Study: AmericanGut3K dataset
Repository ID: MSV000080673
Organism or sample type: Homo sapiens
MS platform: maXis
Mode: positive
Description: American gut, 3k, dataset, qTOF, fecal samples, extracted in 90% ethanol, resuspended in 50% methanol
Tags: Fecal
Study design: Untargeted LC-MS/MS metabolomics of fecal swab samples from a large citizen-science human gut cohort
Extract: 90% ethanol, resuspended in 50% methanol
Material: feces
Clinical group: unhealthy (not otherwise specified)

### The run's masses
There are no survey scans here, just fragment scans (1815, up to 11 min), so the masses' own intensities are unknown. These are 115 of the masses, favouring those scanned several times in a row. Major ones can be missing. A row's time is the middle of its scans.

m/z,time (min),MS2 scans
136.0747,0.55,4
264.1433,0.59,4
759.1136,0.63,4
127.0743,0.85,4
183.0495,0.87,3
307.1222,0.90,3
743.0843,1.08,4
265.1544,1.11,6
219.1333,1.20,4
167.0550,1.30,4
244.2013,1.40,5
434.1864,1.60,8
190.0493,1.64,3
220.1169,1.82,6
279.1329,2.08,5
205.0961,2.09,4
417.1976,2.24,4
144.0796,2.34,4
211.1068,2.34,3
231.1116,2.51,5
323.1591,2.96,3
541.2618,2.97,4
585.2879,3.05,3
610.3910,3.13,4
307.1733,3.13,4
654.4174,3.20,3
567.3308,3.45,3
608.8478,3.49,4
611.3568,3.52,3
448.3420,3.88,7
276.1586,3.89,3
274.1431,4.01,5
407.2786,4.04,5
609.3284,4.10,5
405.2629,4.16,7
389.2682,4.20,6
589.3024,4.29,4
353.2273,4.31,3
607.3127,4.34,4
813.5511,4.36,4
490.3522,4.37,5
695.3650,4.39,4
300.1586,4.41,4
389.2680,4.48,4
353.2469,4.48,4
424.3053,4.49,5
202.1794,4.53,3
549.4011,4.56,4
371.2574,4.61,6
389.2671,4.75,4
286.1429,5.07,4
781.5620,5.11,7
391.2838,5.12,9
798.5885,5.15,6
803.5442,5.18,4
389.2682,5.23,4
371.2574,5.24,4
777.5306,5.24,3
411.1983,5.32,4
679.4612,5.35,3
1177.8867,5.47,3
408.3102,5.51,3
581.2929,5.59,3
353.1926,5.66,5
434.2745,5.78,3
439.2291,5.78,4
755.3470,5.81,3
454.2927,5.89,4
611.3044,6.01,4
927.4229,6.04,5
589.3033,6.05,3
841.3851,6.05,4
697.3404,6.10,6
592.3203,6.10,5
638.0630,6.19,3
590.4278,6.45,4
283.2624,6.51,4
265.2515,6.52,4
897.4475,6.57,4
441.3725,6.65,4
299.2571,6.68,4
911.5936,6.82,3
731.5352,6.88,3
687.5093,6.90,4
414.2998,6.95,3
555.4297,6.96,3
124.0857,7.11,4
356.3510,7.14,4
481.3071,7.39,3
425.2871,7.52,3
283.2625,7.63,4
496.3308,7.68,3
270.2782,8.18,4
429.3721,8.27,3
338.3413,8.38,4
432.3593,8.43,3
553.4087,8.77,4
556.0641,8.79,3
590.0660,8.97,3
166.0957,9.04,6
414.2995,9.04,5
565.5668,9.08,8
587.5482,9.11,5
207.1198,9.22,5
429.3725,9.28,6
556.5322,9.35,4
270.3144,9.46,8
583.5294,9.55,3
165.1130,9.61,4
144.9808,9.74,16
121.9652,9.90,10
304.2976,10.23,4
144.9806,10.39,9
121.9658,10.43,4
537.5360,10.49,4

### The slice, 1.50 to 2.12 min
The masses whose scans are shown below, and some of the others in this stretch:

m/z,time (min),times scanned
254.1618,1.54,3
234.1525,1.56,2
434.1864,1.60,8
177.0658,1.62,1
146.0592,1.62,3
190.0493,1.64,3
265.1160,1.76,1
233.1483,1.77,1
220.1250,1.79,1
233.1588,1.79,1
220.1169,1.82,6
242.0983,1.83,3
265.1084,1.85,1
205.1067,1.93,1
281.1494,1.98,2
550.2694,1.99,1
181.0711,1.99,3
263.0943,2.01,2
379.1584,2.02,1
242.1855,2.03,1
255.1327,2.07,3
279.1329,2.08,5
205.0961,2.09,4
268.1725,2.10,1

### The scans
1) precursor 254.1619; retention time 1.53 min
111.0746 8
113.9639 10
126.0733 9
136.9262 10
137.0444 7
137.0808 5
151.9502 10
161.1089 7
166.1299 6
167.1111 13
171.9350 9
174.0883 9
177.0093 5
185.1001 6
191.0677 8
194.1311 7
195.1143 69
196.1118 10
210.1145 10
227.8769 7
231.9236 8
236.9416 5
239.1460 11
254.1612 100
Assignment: Ion formula C11H20N5O2+; adduct and structure open. This scan alone may not settle the call.

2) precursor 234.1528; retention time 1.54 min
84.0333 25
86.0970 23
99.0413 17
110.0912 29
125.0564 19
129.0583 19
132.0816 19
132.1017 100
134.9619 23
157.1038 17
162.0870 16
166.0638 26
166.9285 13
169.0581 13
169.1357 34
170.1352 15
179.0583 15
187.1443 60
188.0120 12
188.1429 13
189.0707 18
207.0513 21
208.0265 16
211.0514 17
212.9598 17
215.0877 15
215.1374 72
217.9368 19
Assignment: Mass differences fit CH2O2 + H2O to 170.1352. Small ions: 86.0970 C5H12N+. No formula scored well. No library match.

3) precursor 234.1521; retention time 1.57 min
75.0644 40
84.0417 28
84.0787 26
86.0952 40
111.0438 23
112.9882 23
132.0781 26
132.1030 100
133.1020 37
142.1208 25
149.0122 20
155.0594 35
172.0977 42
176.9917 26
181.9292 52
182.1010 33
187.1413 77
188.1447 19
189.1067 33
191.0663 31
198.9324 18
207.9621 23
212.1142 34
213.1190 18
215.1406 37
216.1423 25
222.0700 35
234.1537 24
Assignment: Mass differences fit H2O to 216.1423. Small ions: 132.1030 C6H14NO2+, 86.0952 C5H12N+, 84.0787 C5H10N+. No formula scored well. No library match.

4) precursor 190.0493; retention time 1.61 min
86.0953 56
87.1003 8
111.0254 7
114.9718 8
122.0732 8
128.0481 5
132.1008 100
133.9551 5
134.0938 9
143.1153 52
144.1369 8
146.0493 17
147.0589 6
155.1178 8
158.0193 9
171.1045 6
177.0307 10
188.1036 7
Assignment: Best ion formula, uncertain: C10H8NO3+. This scan alone may not settle the call. Some main peaks are unassigned, so the spectrum may be mixed.

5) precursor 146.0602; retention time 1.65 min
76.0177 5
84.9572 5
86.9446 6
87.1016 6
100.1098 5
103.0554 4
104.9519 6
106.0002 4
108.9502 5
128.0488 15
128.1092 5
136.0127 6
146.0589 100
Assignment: Ion formula C9H8NO+; adduct and structure open. This scan alone may not settle the call.

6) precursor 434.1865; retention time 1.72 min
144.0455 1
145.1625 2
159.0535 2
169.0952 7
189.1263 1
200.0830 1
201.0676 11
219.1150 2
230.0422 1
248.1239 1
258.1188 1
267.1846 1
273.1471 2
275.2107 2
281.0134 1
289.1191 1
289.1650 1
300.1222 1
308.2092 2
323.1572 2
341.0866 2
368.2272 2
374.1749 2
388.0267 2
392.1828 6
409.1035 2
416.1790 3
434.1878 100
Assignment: Candidate ion formulas, none certain: C19H29N3NaO7+ 0.10. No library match.

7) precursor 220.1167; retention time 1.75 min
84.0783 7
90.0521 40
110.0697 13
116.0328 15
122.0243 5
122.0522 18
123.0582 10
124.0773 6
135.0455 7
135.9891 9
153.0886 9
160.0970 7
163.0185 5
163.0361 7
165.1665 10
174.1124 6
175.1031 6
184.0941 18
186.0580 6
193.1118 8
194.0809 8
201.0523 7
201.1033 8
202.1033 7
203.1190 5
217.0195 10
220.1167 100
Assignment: Ion C9H18NO5+, likely [M+H]+ of C9H17NO5; structure open.

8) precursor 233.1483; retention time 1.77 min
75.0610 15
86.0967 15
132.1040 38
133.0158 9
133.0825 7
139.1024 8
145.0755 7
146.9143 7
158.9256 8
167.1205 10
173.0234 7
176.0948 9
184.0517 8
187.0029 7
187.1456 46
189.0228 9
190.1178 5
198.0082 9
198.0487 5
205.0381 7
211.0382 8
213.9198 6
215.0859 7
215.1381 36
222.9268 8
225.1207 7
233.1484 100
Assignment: Ion C10H21N2O4+, likely [M+H]+ of C10H20N2O4; structure open.

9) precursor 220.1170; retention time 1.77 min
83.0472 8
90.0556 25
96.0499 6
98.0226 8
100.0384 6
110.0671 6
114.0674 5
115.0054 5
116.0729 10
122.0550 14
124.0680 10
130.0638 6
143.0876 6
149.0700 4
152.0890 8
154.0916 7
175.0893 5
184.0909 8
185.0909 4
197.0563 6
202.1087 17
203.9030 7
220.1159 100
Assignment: Tentatively pantothenic acid, CC(C)(CO)C(O)C(=O)NCCC(=O)O or a related isomer (C9H17NO5, [M+H]+).

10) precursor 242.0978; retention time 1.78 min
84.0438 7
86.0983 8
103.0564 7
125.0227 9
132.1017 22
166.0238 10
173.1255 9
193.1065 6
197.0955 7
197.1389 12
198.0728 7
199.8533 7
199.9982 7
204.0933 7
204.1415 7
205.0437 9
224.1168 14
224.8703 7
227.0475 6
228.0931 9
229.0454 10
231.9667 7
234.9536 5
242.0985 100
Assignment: Comes out with scan 9, and together they fit one molecule, C9H17NO5, as [M+H]+ there and [M+Na]+ here. The ion is then C9H17NNaO5+.

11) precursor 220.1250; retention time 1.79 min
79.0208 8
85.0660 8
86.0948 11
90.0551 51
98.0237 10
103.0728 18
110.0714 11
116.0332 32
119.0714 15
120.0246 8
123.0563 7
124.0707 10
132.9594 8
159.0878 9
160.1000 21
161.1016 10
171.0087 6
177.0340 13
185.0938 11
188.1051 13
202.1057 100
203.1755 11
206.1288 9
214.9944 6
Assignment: No formula scored well. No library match.

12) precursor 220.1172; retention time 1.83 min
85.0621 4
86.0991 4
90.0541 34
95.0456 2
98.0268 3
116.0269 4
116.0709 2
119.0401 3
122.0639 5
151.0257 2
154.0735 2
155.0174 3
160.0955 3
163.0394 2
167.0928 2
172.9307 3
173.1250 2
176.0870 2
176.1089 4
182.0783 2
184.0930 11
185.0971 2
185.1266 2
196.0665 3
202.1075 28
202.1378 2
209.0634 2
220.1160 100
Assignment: [M+H]+ of C9H17NO5; best candidate, uncertain: pantothenic acid, CC(C)(CO)C(O)C(=O)NCCC(=O)O. Confidence 0.56.
Chance of each structure for C9H17NO5 [M+H]+: pantothenic acid, CC(C)(CO)C(O)C(=O)NCCC(=O)O (0.56); something else (0.44)
Peak assignments: 90.0541: C3H8NO2+; 116.0709: C5H10NO2+; 160.0955: C7H14NO3+ (C2H4O2 lost); 202.1075: C9H16NO4+ (H2O lost); 220.1160: C9H18NO5+ (precursor)

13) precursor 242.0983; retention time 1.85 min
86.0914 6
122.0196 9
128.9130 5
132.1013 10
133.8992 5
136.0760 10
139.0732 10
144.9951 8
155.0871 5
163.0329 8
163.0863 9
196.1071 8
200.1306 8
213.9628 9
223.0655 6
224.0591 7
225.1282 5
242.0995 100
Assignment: Comes out with scan 9, and together they fit one molecule, C9H17NO5, as [M+H]+ there and [M+Na]+ here. That would make the ion C9H17NNaO5+.

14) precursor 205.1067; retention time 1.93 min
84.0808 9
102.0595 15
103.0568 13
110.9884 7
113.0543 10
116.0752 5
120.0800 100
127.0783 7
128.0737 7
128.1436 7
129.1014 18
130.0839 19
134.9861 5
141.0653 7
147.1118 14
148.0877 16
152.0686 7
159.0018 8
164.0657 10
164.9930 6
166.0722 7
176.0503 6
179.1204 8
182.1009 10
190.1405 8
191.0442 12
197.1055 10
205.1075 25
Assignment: Small ions: 84.0808 C5H10N+. No formula scored well. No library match.

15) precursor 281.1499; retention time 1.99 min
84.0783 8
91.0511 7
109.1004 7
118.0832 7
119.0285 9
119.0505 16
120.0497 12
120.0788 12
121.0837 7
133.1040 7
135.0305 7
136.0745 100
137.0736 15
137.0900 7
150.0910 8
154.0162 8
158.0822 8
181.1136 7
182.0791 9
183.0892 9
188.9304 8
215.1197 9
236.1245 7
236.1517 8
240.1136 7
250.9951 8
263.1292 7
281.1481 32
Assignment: Best ion formula, uncertain: C14H21N2O4+. Confidence 0.55. Class: Carboxylic acids and derivatives.
Peak assignments: 91.0511: C2H7N2O2+; 109.1004: C8H13+; 120.0788: C8H10N+; 121.0837: C5H13O3+; 136.0745: C8H10NO+; 137.0900: C4H13N2O3+; 150.0910: C9H12NO+; 182.0791: C9H12NO3+ (C5H9NO lost); 183.0892: C12H11N2+; 236.1245: C13H18NO3+ (CH3NO lost); 281.1481: C14H21N2O4+ (precursor)

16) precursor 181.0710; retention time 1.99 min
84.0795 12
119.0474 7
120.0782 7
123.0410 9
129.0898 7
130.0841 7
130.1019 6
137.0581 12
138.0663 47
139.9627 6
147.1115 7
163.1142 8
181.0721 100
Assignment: [M+H]+ of C7H8N4O2; best candidate, uncertain: Theobromine, Cn1cnc2c1c(=O)[nH]c(=O)n2C. This scan alone may not settle the call. Confidence 0.57.
Chance of each structure for C7H8N4O2 [M+H]+: Theobromine, Cn1cnc2c1c(=O)[nH]c(=O)n2C (0.57); something else (0.43)
Peak assignments: 138.0663: C6H8N3O+ (HNCO lost); 181.0721: C7H9N4O2+ (precursor)

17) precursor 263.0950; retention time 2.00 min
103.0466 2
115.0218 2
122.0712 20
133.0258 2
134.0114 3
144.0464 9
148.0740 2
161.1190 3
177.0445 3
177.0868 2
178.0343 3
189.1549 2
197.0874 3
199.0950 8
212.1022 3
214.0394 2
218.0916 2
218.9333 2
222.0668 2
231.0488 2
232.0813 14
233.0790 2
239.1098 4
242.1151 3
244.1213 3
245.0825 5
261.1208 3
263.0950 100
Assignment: [M+H]+ of C12H14N4OS; best candidate, uncertain: Thiochrome, CC1=C(CCO)SC2=Nc3nc(C)ncc3CN21. Confidence 0.56. Class: Diazines.
Chance of each structure for C12H14N4OS [M+H]+: Thiochrome, CC1=C(CCO)SC2=Nc3nc(C)ncc3CN21 (0.56); CNc1nc2cc(CCO)sc2n2c(C)cnc12 (0.04); something else (0.40)
Peak assignments: 115.0218: C5H7OS+; 122.0712: C6H8N3+; 144.0464: C6H10NOS+; 148.0740: C9H10NO+; 199.0950: C11H11N4+ (CH4OS lost); 222.0668: C10H12N3OS+ (C2H3N lost); 245.0825: C12H13N4S+ (H2O lost); 263.0950: C12H15N4OS+ (precursor)

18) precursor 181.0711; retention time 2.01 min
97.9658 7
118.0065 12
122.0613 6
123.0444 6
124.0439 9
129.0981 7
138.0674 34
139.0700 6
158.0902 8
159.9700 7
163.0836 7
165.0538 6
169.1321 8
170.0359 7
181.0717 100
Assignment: Best ion formula, uncertain: C7H9N4O2+. This scan alone may not settle the call.

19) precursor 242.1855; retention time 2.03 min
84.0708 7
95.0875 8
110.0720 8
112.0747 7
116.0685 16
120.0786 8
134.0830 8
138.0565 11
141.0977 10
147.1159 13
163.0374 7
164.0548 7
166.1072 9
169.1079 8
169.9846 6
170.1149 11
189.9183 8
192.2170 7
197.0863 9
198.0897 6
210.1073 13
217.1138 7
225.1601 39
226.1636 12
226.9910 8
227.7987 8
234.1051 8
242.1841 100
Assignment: Best ion formula, uncertain: C12H24N3O2+. This scan alone may not settle the call.

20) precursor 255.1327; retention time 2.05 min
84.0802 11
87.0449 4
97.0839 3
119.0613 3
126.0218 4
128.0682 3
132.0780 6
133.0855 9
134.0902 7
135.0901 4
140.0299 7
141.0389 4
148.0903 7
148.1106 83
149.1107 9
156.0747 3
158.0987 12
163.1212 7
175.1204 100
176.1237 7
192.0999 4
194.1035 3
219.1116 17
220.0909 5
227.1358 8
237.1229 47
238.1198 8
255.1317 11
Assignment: Tentatively pyrraline, NC(CCCCn1c(C=O)ccc1CO)C(=O)O or a related isomer (C12H18N2O4, [M+H]+). Confidence 0.63. Class: Carboxylic acids and derivatives.
Chance of each structure for C12H18N2O4 [M+H]+: pyrraline, NC(CCCCn1c(C=O)ccc1CO)C(=O)O (0.32); NCCCCC(C(=O)O)n1c(C=O)ccc1CO (in silico) (0.03); something else (0.65)
Peak assignments: 84.0802: C5H10N+; 87.0449: C4H7O2+; 133.0855: C6H13O3+; 148.1106: C10H14N+; 163.1212: C10H15N2+ (C2H4O4 lost); 175.1204: C11H15N2+ (CH4O4 lost); 192.0999: C11H14NO2+ (CH5NO2 lost); 219.1116: C12H15N2O2+ (2 H2O lost); 227.1358: C11H19N2O3+ (CO lost); 237.1229: C12H17N2O3+ (H2O lost)

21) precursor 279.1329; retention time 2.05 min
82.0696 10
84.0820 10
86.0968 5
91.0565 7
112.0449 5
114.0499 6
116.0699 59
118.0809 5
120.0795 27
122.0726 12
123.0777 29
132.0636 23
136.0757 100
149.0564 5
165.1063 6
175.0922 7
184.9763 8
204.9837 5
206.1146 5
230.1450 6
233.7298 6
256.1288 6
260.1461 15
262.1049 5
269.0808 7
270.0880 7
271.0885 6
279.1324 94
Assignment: Tentatively tyrosyl-proline, NC(Cc1ccc(O)cc1)C(=O)N1CCCC1C(=O)O or a related isomer (C14H18N2O4, [M+H]+). Confidence 0.58. Class: Carboxylic acids and derivatives.
Chance of each structure for C14H18N2O4 [M+H]+: tyrosyl-proline, NC(Cc1ccc(O)cc1)C(=O)N1CCCC1C(=O)O (0.44); something else (0.56)
Peak assignments: 84.0820: C5H10N+; 86.0968: C5H12N+; 116.0699: C5H10NO2+; 120.0795: C8H10N+; 132.0636: C5H10NO3+; 136.0757: C8H10NO+; 149.0564: C4H9N2O4+; 206.1146: C12H16NO2+ (C2H3NO2 lost); 262.1049: C14H16NO4+ (NH3 lost); 279.1324: C14H19N2O4+ (precursor)

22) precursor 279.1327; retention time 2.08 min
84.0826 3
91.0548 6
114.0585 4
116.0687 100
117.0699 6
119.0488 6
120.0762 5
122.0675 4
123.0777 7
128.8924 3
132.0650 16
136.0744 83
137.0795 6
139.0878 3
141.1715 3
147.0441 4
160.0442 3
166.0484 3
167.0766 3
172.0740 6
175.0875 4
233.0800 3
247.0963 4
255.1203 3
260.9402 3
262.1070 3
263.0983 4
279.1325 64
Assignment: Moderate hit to tyrosyl-proline, NC(Cc1ccc(O)cc1)C(=O)N1CCCC1C(=O)O; C14H18N2O4 as [M+H]+. The formula is firmer than the structure. (Carboxylic acids and derivatives).
Peak assignments: 91.0548: C7H7+; 116.0687: C5H10NO2+; 119.0488: C8H7O+; 132.0650: C5H10NO3+; 136.0744: C8H10NO+; 147.0441: C9H7O2+; 262.1070: C14H16NO4+ (NH3 lost); 279.1325: C14H19N2O4+ (precursor)

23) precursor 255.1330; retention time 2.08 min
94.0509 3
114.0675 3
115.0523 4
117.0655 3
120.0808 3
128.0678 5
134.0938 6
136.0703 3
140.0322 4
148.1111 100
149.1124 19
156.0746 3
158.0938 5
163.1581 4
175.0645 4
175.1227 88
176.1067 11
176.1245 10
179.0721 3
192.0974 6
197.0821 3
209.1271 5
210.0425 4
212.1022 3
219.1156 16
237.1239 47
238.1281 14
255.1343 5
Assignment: Tentatively pyrraline, NC(CCCCn1c(C=O)ccc1CO)C(=O)O or a related isomer (C12H18N2O4, [M+H]+). Confidence 0.63. Class: Carboxylic acids and derivatives.
Chance of each structure for C12H18N2O4 [M+H]+: pyrraline, NC(CCCCn1c(C=O)ccc1CO)C(=O)O (0.32); NCCCCC(C(=O)O)n1c(C=O)ccc1CO (in silico) (0.03); something else (0.65)
Peak assignments: 115.0523: C9H7+; 140.0322: C6H6NO3+; 148.1111: C10H14N+; 158.0938: C11H12N+; 175.1227: C11H15N2+ (CH4O4 lost); 176.1067: C11H14NO+ (CH5NO3 lost); 209.1271: C11H17N2O2+ (CH2O2 lost); 237.1239: C12H17N2O3+ (H2O lost); 255.1343: C12H19N2O4+ (precursor)

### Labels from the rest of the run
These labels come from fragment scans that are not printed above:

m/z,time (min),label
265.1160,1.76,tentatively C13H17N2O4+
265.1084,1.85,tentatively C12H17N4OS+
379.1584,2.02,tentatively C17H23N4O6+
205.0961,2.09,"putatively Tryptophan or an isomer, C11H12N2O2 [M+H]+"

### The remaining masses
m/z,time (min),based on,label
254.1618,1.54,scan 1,probably C11H20N5O2+
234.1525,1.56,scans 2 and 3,unlabelled
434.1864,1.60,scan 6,unlabelled
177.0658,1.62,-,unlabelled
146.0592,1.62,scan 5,probably C9H8NO+
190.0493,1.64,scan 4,tentatively C10H8NO3+ (the spectrum may be mixed)
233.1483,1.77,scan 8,probably C10H20N2O4 [M+H]+
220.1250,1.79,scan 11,unlabelled
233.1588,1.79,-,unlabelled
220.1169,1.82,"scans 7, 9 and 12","tentatively pantothenic acid or an isomer, C9H17NO5 [M+H]+"
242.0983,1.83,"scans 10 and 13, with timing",probably [M+Na]+ of the molecule that gives 220.1169 (tentatively pantothenic acid or an isomer)
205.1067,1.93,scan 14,unlabelled
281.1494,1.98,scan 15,tentatively C14H21N2O4+
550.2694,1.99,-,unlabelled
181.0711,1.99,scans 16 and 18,"tentatively Theobromine, C7H8N4O2 [M+H]+"
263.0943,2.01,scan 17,"tentatively Thiochrome, C12H14N4OS [M+H]+"
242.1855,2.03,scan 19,tentatively C12H24N3O2+
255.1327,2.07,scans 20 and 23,"tentatively pyrraline or an isomer, C12H18N2O4 [M+H]+"
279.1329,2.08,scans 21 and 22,"tentatively tyrosyl-proline or an isomer, C14H18N2O4 [M+H]+"
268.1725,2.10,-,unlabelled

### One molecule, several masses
- At 1.82 min, 2 masses probably come from one molecule, tentatively pantothenic acid or an isomer (C9H17NO5): 220.1169 [M+H]+ and 242.0983 [M+Na]+.